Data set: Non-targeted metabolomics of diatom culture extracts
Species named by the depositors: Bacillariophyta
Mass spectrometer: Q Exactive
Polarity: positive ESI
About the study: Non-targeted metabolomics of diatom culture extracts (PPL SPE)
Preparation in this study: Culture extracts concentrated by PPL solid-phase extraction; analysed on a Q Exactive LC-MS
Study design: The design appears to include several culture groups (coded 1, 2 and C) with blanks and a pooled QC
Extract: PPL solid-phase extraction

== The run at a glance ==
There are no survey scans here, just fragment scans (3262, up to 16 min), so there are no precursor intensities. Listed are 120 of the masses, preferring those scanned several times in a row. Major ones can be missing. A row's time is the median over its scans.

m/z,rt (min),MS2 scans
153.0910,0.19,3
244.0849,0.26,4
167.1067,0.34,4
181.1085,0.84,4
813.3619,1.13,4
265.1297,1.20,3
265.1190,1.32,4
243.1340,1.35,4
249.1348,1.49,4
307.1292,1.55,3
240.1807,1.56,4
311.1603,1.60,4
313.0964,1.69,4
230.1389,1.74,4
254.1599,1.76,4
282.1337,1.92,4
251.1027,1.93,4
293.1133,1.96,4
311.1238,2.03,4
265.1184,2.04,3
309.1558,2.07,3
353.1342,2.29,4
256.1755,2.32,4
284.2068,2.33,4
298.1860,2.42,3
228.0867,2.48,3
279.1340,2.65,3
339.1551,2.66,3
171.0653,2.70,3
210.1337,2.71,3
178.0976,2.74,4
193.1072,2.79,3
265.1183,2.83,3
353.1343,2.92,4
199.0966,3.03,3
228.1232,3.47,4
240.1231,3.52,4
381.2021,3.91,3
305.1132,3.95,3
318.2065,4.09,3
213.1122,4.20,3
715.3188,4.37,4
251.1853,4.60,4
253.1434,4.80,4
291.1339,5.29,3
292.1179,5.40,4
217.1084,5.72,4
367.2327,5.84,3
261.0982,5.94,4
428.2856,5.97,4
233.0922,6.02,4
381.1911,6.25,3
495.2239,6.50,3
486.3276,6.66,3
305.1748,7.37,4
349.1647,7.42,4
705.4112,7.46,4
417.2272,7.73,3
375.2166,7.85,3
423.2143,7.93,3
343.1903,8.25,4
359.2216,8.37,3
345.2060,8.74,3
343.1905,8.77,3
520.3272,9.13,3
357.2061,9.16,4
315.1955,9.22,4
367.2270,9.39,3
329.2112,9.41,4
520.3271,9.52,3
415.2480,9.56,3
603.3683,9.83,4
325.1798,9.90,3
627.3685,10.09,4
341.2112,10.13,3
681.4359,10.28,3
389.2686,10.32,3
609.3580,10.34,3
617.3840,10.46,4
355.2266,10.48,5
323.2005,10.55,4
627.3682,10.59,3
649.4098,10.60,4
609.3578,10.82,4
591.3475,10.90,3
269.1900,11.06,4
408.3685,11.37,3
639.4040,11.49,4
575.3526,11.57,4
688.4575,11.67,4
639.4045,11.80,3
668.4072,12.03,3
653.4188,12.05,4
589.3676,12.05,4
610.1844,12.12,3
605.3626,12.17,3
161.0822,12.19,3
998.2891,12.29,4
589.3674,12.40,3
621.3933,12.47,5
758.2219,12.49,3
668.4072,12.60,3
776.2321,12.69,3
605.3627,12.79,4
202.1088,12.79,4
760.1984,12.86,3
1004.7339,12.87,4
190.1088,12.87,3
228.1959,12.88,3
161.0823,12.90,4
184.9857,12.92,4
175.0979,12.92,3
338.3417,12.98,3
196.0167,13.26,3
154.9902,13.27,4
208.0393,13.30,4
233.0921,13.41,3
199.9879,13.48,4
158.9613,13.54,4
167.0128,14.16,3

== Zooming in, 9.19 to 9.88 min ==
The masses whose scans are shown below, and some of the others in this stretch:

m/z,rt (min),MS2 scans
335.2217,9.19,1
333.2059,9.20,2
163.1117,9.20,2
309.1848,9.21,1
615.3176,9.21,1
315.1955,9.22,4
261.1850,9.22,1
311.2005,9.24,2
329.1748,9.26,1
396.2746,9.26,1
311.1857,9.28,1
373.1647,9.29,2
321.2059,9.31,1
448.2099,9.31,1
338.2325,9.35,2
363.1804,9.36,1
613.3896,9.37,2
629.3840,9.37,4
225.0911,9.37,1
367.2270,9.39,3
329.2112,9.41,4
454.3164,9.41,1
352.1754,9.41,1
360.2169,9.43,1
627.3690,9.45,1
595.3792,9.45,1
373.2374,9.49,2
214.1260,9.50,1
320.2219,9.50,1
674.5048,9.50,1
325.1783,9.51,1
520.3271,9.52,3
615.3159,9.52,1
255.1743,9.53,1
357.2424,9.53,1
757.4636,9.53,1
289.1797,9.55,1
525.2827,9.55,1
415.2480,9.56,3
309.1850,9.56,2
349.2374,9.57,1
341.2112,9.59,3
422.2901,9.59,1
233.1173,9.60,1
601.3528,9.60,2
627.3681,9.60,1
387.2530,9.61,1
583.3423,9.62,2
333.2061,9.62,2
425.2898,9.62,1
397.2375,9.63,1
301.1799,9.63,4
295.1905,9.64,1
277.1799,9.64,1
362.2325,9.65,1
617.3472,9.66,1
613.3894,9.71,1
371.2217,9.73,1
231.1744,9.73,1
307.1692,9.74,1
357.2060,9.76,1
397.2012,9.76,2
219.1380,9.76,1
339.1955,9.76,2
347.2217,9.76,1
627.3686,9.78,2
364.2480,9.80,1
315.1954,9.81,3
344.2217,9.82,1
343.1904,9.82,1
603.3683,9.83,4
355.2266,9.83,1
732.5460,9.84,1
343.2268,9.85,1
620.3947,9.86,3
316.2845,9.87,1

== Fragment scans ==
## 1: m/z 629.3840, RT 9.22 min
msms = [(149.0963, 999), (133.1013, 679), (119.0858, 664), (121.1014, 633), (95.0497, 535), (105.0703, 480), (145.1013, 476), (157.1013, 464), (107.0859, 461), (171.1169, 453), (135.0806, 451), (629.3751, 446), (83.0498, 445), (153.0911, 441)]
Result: C40H53O6+; most likely C40H52O6 as [M+H]+. No structure assigned. Estimated probability 0.93. Likely class: Prenol lipids.

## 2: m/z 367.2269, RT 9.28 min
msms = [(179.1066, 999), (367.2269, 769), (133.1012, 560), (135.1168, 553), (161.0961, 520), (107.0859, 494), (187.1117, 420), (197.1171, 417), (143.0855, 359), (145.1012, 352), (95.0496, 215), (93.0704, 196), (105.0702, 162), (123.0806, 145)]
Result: The ion is C24H31O3+. Estimated probability 1.00.

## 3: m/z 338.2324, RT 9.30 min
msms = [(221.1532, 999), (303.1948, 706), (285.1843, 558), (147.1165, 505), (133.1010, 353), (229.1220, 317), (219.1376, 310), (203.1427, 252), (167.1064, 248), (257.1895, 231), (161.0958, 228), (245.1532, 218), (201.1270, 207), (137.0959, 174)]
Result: C19H32NO4+; most likely C19H28O4 as [M+NH4]+. No structure assigned. Estimated probability 0.99.

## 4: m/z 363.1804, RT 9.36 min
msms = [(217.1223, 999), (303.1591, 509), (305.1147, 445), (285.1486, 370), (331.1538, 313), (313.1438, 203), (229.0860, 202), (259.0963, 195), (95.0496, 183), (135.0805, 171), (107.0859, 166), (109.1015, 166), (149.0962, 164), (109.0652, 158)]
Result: C20H27O6+; most likely C20H26O6 as [M+H]+. No structure assigned. Estimated probability 0.97.

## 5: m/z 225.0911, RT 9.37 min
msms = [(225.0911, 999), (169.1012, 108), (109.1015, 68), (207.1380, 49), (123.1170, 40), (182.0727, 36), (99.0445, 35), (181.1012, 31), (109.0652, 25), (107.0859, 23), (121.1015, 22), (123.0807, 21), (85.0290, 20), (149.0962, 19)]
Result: Ion formula probably C15H13O2+.

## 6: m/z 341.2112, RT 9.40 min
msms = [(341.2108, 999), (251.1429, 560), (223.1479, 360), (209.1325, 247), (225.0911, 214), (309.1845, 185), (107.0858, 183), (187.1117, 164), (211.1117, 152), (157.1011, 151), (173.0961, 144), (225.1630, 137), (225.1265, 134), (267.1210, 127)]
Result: The ion is C22H29O3+. Estimated probability 1.00.

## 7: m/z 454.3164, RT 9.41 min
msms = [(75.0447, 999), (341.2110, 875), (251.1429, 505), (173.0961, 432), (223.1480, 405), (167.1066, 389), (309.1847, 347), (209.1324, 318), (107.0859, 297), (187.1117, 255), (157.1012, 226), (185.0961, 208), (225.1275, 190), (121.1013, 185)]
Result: C25H44NO6+; most likely C25H40O6 as [M+NH4]+. No structure assigned. Estimated probability 0.95.

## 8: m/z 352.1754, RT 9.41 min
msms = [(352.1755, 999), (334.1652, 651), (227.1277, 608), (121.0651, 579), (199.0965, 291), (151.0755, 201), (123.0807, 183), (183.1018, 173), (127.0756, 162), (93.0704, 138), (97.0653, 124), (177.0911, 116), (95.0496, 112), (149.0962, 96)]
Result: The ion is C18H26NO6+. Estimated probability 0.99.

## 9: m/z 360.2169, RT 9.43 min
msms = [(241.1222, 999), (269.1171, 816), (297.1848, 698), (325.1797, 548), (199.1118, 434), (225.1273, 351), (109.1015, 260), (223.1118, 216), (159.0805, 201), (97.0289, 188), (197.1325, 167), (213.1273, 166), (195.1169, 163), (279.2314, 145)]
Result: C21H30NO4+; most likely C21H26O4 as [M+NH4]+. No structure assigned. Estimated probability 0.95.

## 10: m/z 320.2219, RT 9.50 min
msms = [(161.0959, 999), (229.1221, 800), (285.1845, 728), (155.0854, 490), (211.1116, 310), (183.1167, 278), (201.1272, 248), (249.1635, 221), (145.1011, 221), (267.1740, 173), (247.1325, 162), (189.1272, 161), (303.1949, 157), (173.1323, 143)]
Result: C19H30NO3+; most likely C19H26O3 as [M+NH4]+. No structure assigned. Estimated probability 0.99.

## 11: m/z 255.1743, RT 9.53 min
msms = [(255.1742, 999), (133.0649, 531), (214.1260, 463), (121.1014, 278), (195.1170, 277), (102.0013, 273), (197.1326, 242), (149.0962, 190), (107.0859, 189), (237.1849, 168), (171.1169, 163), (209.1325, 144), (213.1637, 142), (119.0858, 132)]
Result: The ion is C18H23O+. Estimated probability 0.94.

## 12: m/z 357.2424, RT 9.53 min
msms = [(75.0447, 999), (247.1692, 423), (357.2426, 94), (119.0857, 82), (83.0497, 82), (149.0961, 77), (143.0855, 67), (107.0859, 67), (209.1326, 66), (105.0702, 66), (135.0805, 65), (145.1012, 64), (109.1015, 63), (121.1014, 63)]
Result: The ion is C23H33O3+. Estimated probability 0.97.

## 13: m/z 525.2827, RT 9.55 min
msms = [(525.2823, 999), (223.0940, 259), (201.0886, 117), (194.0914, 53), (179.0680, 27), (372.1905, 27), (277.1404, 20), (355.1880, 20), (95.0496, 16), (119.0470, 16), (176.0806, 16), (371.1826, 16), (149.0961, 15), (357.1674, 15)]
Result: C29H42NaO7+; most likely C29H42O7 as [M+Na]+. No structure assigned. Estimated probability 0.99.

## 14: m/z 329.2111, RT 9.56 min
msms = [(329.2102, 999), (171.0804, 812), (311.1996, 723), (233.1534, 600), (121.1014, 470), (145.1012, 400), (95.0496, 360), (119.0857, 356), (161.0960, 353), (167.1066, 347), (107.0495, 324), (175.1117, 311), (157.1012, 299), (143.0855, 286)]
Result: The ion is C21H29O3+. Estimated probability 1.00.

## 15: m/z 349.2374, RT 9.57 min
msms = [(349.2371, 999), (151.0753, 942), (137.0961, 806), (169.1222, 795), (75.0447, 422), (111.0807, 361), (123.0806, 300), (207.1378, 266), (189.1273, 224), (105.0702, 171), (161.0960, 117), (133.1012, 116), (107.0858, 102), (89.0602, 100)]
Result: The ion is C21H33O4+. Estimated probability 1.00.

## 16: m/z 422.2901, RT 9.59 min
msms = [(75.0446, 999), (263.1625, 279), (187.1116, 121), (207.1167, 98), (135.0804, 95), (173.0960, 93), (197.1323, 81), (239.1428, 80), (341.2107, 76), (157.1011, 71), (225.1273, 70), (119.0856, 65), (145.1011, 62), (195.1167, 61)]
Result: C24H40NO5+; most likely C24H36O5 as [M+NH4]+. No structure assigned. Estimated probability 0.94.

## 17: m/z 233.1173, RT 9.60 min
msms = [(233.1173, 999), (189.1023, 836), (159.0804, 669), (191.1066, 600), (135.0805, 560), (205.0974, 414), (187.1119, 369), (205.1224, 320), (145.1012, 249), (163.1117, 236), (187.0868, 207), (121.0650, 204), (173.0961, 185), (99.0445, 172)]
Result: The ion is C14H17O3+. Estimated probability 1.00.

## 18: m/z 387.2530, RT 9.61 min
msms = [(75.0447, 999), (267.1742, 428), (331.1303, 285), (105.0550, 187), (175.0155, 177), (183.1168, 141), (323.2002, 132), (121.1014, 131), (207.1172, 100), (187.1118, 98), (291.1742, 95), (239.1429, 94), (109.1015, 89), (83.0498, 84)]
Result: The ion is C24H35O4+. Estimated probability 0.97.

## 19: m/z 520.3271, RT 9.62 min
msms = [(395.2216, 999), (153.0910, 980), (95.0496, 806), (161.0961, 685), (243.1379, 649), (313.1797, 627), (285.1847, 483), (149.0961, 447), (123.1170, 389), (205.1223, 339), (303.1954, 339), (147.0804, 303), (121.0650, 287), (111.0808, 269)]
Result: Comes out with scan 13, and together they fit one molecule, C29H42O7, as [M+Na]+ there and [M+NH4]+ here. The ion is then C29H46NO7+.
Possible structures for C29H42O7 [M+NH4]+ (probability): 3beta-Methoxy-2,3-dihydrowithaferin A, COC1CC(=O)C2(C)C3CCC4(C)C(C(C)C5CC(C)=C(CO)C(=O)O5)CCC4C3CC3OC32C1O, p=0.09 | Spirofungin A, CC(C=CC(O)C(C)C=CC(=O)O)=CCC1OC2(CCC(C)C(C=CC(C)=CC(=O)O)O2)CCC1C, p=0.06 | other, p=0.85

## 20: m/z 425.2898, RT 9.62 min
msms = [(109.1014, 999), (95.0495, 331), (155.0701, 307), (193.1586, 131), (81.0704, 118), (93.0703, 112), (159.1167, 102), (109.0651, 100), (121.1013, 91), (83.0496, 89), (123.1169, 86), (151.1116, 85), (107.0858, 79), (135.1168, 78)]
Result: The ion is C24H41O6+. Estimated probability 1.00.

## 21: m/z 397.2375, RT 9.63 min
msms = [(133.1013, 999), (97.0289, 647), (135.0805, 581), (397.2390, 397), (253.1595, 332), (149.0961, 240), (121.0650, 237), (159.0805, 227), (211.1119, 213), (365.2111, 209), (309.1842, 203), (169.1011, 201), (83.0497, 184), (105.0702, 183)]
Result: The ion is C25H33O4+. Estimated probability 1.00.

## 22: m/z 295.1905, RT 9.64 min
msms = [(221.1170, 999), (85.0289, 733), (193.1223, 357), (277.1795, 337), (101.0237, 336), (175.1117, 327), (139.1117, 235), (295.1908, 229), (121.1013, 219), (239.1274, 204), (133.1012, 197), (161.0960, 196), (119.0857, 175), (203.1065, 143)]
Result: C17H27O4+; most likely C17H26O4 as [M+H]+. No structure assigned. Estimated probability 0.84.

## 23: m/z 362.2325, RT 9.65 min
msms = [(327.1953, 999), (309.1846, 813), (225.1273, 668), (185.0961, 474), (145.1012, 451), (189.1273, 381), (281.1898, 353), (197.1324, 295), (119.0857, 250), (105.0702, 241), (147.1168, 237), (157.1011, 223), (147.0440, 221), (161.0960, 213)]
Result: C21H32NO4+; most likely C21H28O4 as [M+NH4]+. No structure assigned. Estimated probability 0.94.

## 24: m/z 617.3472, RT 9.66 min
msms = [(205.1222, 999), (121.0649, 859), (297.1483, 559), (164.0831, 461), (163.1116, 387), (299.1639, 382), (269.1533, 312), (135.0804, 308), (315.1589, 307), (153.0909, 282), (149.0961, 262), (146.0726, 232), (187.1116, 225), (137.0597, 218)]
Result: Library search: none. Candidate ion formulas, none certain: C38H49O7+, score 0.76. If right, neutral C38H48O7, [M+H]+. Small ions: 163.1116 C11H15O+, 121.0649 C8H9O+.

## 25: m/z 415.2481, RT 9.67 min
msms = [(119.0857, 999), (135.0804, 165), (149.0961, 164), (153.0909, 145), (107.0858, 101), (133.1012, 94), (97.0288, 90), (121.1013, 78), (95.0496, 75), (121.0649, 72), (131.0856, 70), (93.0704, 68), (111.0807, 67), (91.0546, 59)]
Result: C25H35O5+; most likely C25H34O5 as [M+H]+. No structure assigned. Estimated probability 0.86.

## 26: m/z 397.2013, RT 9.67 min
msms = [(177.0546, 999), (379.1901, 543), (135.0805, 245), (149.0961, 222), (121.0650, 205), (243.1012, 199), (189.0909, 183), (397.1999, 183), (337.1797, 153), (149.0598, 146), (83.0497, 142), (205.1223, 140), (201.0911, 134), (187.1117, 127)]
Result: The ion is C24H29O5+. Estimated probability 0.99.

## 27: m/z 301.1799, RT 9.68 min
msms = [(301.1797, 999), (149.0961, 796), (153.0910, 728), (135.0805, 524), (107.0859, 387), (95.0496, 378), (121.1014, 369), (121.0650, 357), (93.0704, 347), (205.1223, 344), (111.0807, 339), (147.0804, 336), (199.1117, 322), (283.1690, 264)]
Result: The ion is C19H25O3+. Estimated probability 1.00.

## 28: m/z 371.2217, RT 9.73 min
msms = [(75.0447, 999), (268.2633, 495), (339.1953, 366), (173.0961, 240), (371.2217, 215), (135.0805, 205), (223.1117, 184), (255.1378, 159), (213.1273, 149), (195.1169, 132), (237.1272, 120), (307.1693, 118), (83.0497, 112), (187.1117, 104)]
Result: The ion is C23H31O4+. Estimated probability 0.99.

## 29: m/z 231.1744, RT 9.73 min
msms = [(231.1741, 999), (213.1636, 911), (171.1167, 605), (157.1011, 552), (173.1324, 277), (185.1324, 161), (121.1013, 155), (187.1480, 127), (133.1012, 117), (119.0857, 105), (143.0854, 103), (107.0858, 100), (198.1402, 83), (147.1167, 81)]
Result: The ion is C16H23O+. Estimated probability 1.00.

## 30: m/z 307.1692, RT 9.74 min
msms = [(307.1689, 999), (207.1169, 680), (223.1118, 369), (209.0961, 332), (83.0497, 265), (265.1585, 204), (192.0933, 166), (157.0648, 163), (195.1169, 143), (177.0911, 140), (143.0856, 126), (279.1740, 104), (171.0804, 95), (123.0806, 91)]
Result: The ion is C21H23O2+. Estimated probability 0.98.

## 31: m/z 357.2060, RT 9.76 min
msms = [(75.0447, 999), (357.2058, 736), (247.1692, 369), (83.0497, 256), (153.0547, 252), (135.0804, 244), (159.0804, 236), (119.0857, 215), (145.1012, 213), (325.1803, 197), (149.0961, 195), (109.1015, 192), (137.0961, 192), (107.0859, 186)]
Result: The ion is C22H29O4+. Estimated probability 1.00.

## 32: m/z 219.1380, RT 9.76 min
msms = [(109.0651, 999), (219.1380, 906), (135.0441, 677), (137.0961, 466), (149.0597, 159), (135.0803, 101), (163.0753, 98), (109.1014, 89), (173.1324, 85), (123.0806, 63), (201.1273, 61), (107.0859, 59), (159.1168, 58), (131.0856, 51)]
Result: The ion is C14H19O2+. Estimated probability 0.99.

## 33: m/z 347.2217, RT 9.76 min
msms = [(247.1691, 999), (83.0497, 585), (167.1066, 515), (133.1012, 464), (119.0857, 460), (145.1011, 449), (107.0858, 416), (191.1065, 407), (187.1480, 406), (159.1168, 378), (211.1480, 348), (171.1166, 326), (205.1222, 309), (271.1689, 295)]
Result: C21H31O4+; most likely C21H30O4 as [M+H]+. No structure assigned. Estimated probability 0.79.

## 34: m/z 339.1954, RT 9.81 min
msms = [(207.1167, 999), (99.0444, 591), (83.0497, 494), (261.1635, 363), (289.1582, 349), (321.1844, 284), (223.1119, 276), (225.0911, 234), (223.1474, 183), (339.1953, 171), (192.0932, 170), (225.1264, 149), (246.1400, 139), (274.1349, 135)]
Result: The ion is C22H27O3+. Estimated probability 1.00.

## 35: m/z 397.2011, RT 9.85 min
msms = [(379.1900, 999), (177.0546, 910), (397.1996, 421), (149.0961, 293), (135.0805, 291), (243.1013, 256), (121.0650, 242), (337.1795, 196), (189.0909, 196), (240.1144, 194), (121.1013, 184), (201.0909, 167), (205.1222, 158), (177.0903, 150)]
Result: The ion is C24H29O5+. Estimated probability 0.99.

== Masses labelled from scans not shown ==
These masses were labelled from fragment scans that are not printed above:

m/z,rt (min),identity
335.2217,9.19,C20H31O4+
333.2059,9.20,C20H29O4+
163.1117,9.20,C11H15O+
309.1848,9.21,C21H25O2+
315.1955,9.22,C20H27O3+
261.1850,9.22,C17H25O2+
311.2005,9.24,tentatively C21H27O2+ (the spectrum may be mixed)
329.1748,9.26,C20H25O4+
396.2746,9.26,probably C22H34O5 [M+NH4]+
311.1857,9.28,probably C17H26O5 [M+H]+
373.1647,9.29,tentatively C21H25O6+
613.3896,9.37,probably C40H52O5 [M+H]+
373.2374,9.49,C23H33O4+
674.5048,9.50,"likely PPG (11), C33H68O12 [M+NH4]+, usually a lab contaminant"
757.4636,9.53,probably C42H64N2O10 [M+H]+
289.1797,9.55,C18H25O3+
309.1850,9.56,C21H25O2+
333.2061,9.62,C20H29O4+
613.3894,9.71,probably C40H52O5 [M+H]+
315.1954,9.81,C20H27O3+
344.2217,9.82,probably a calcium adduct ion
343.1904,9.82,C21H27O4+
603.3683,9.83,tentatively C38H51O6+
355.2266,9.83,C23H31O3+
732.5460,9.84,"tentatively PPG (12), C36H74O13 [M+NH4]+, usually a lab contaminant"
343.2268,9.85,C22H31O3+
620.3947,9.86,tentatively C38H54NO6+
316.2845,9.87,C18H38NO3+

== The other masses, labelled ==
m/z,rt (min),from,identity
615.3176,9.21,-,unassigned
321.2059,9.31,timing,probably [M+H]+ of the molecule that gives 338.2325 (C19H28O4)
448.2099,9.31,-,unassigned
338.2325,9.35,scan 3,probably C19H28O4 [M+NH4]+
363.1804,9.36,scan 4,probably C20H26O6 [M+H]+
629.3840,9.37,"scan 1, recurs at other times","probably C40H52O6 [M+H]+ (perhaps background, or a peak's tail)"
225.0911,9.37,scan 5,tentatively C15H13O2+
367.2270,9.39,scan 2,C24H31O3+
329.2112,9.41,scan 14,C21H29O3+
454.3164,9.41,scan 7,probably C25H40O6 [M+NH4]+
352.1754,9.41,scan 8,C18H26NO6+
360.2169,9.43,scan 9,probably C21H26O4 [M+NH4]+
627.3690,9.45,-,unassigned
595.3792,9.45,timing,probably [M+H-H2O]+ of the molecule that gives 613.3896 (C40H52O5)
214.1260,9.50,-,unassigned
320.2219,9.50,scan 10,probably C19H26O3 [M+NH4]+
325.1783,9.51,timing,probably [M+Na]+ of the molecule that gives 320.2219 (C19H26O3)
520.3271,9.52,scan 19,probably C29H42O7 [M+NH4]+
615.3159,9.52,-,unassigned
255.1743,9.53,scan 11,C18H23O+
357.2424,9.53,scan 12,C23H33O3+
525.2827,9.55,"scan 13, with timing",probably [M+Na]+ of the molecule that gives 520.3271 (C29H42O7)
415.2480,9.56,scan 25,probably C25H34O5 [M+H]+
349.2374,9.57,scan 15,C21H33O4+
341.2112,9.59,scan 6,C22H29O3+
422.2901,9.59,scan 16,probably C24H36O5 [M+NH4]+
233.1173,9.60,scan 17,C14H17O3+
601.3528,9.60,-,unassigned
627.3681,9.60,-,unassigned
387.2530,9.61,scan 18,C24H35O4+
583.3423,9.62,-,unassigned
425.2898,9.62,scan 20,C24H41O6+
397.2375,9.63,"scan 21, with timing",probably [M+H-H2O]+ of the molecule that gives 415.2480 (C25H34O5)
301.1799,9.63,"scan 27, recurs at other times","C19H25O3+ (perhaps background, or a peak's tail)"
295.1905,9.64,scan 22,probably C17H26O4 [M+H]+
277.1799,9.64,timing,probably [M+H-H2O]+ of the molecule that gives 295.1905 (C17H26O4)
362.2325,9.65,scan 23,probably C21H28O4 [M+NH4]+
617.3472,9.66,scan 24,unassigned
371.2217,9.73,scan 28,C23H31O4+
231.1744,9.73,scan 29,C16H23O+
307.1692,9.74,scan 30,C21H23O2+
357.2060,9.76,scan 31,C22H29O4+
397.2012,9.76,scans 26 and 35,C24H29O5+
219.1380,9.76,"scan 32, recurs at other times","C14H19O2+ (perhaps background, or a peak's tail)"
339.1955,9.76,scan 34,C22H27O3+
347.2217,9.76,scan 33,probably C21H30O4 [M+H]+
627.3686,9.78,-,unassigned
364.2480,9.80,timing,probably [M+NH4]+ of the molecule that gives 347.2217 (C21H30O4)

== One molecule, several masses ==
- At 9.35 min, 2 masses probably come from one molecule, C19H28O4: 338.2325 [M+NH4]+ and 321.2059 [M+H]+.
- At 9.37 min, 2 masses probably come from one molecule, C40H52O5: 613.3896 [M+H]+ and 595.3792 [M+H-H2O]+.
- At 9.50 min, 2 masses probably come from one molecule, C19H26O3: 320.2219 [M+NH4]+ and 325.1783 [M+Na]+.
- At 9.52 min, 2 masses probably come from one molecule, C29H42O7: 520.3271 [M+NH4]+ and 525.2827 [M+Na]+.
- At 9.56 min, 2 masses probably come from one molecule, C25H34O5: 415.2480 [M+H]+ and 397.2375 [M+H-H2O]+.
- At 9.64 min, 2 masses probably come from one molecule, C17H26O4: 295.1905 [M+H]+ and 277.1799 [M+H-H2O]+.
- At 9.76 min, 2 masses probably come from one molecule, C21H30O4: 347.2217 [M+H]+ and 364.2480 [M+NH4]+.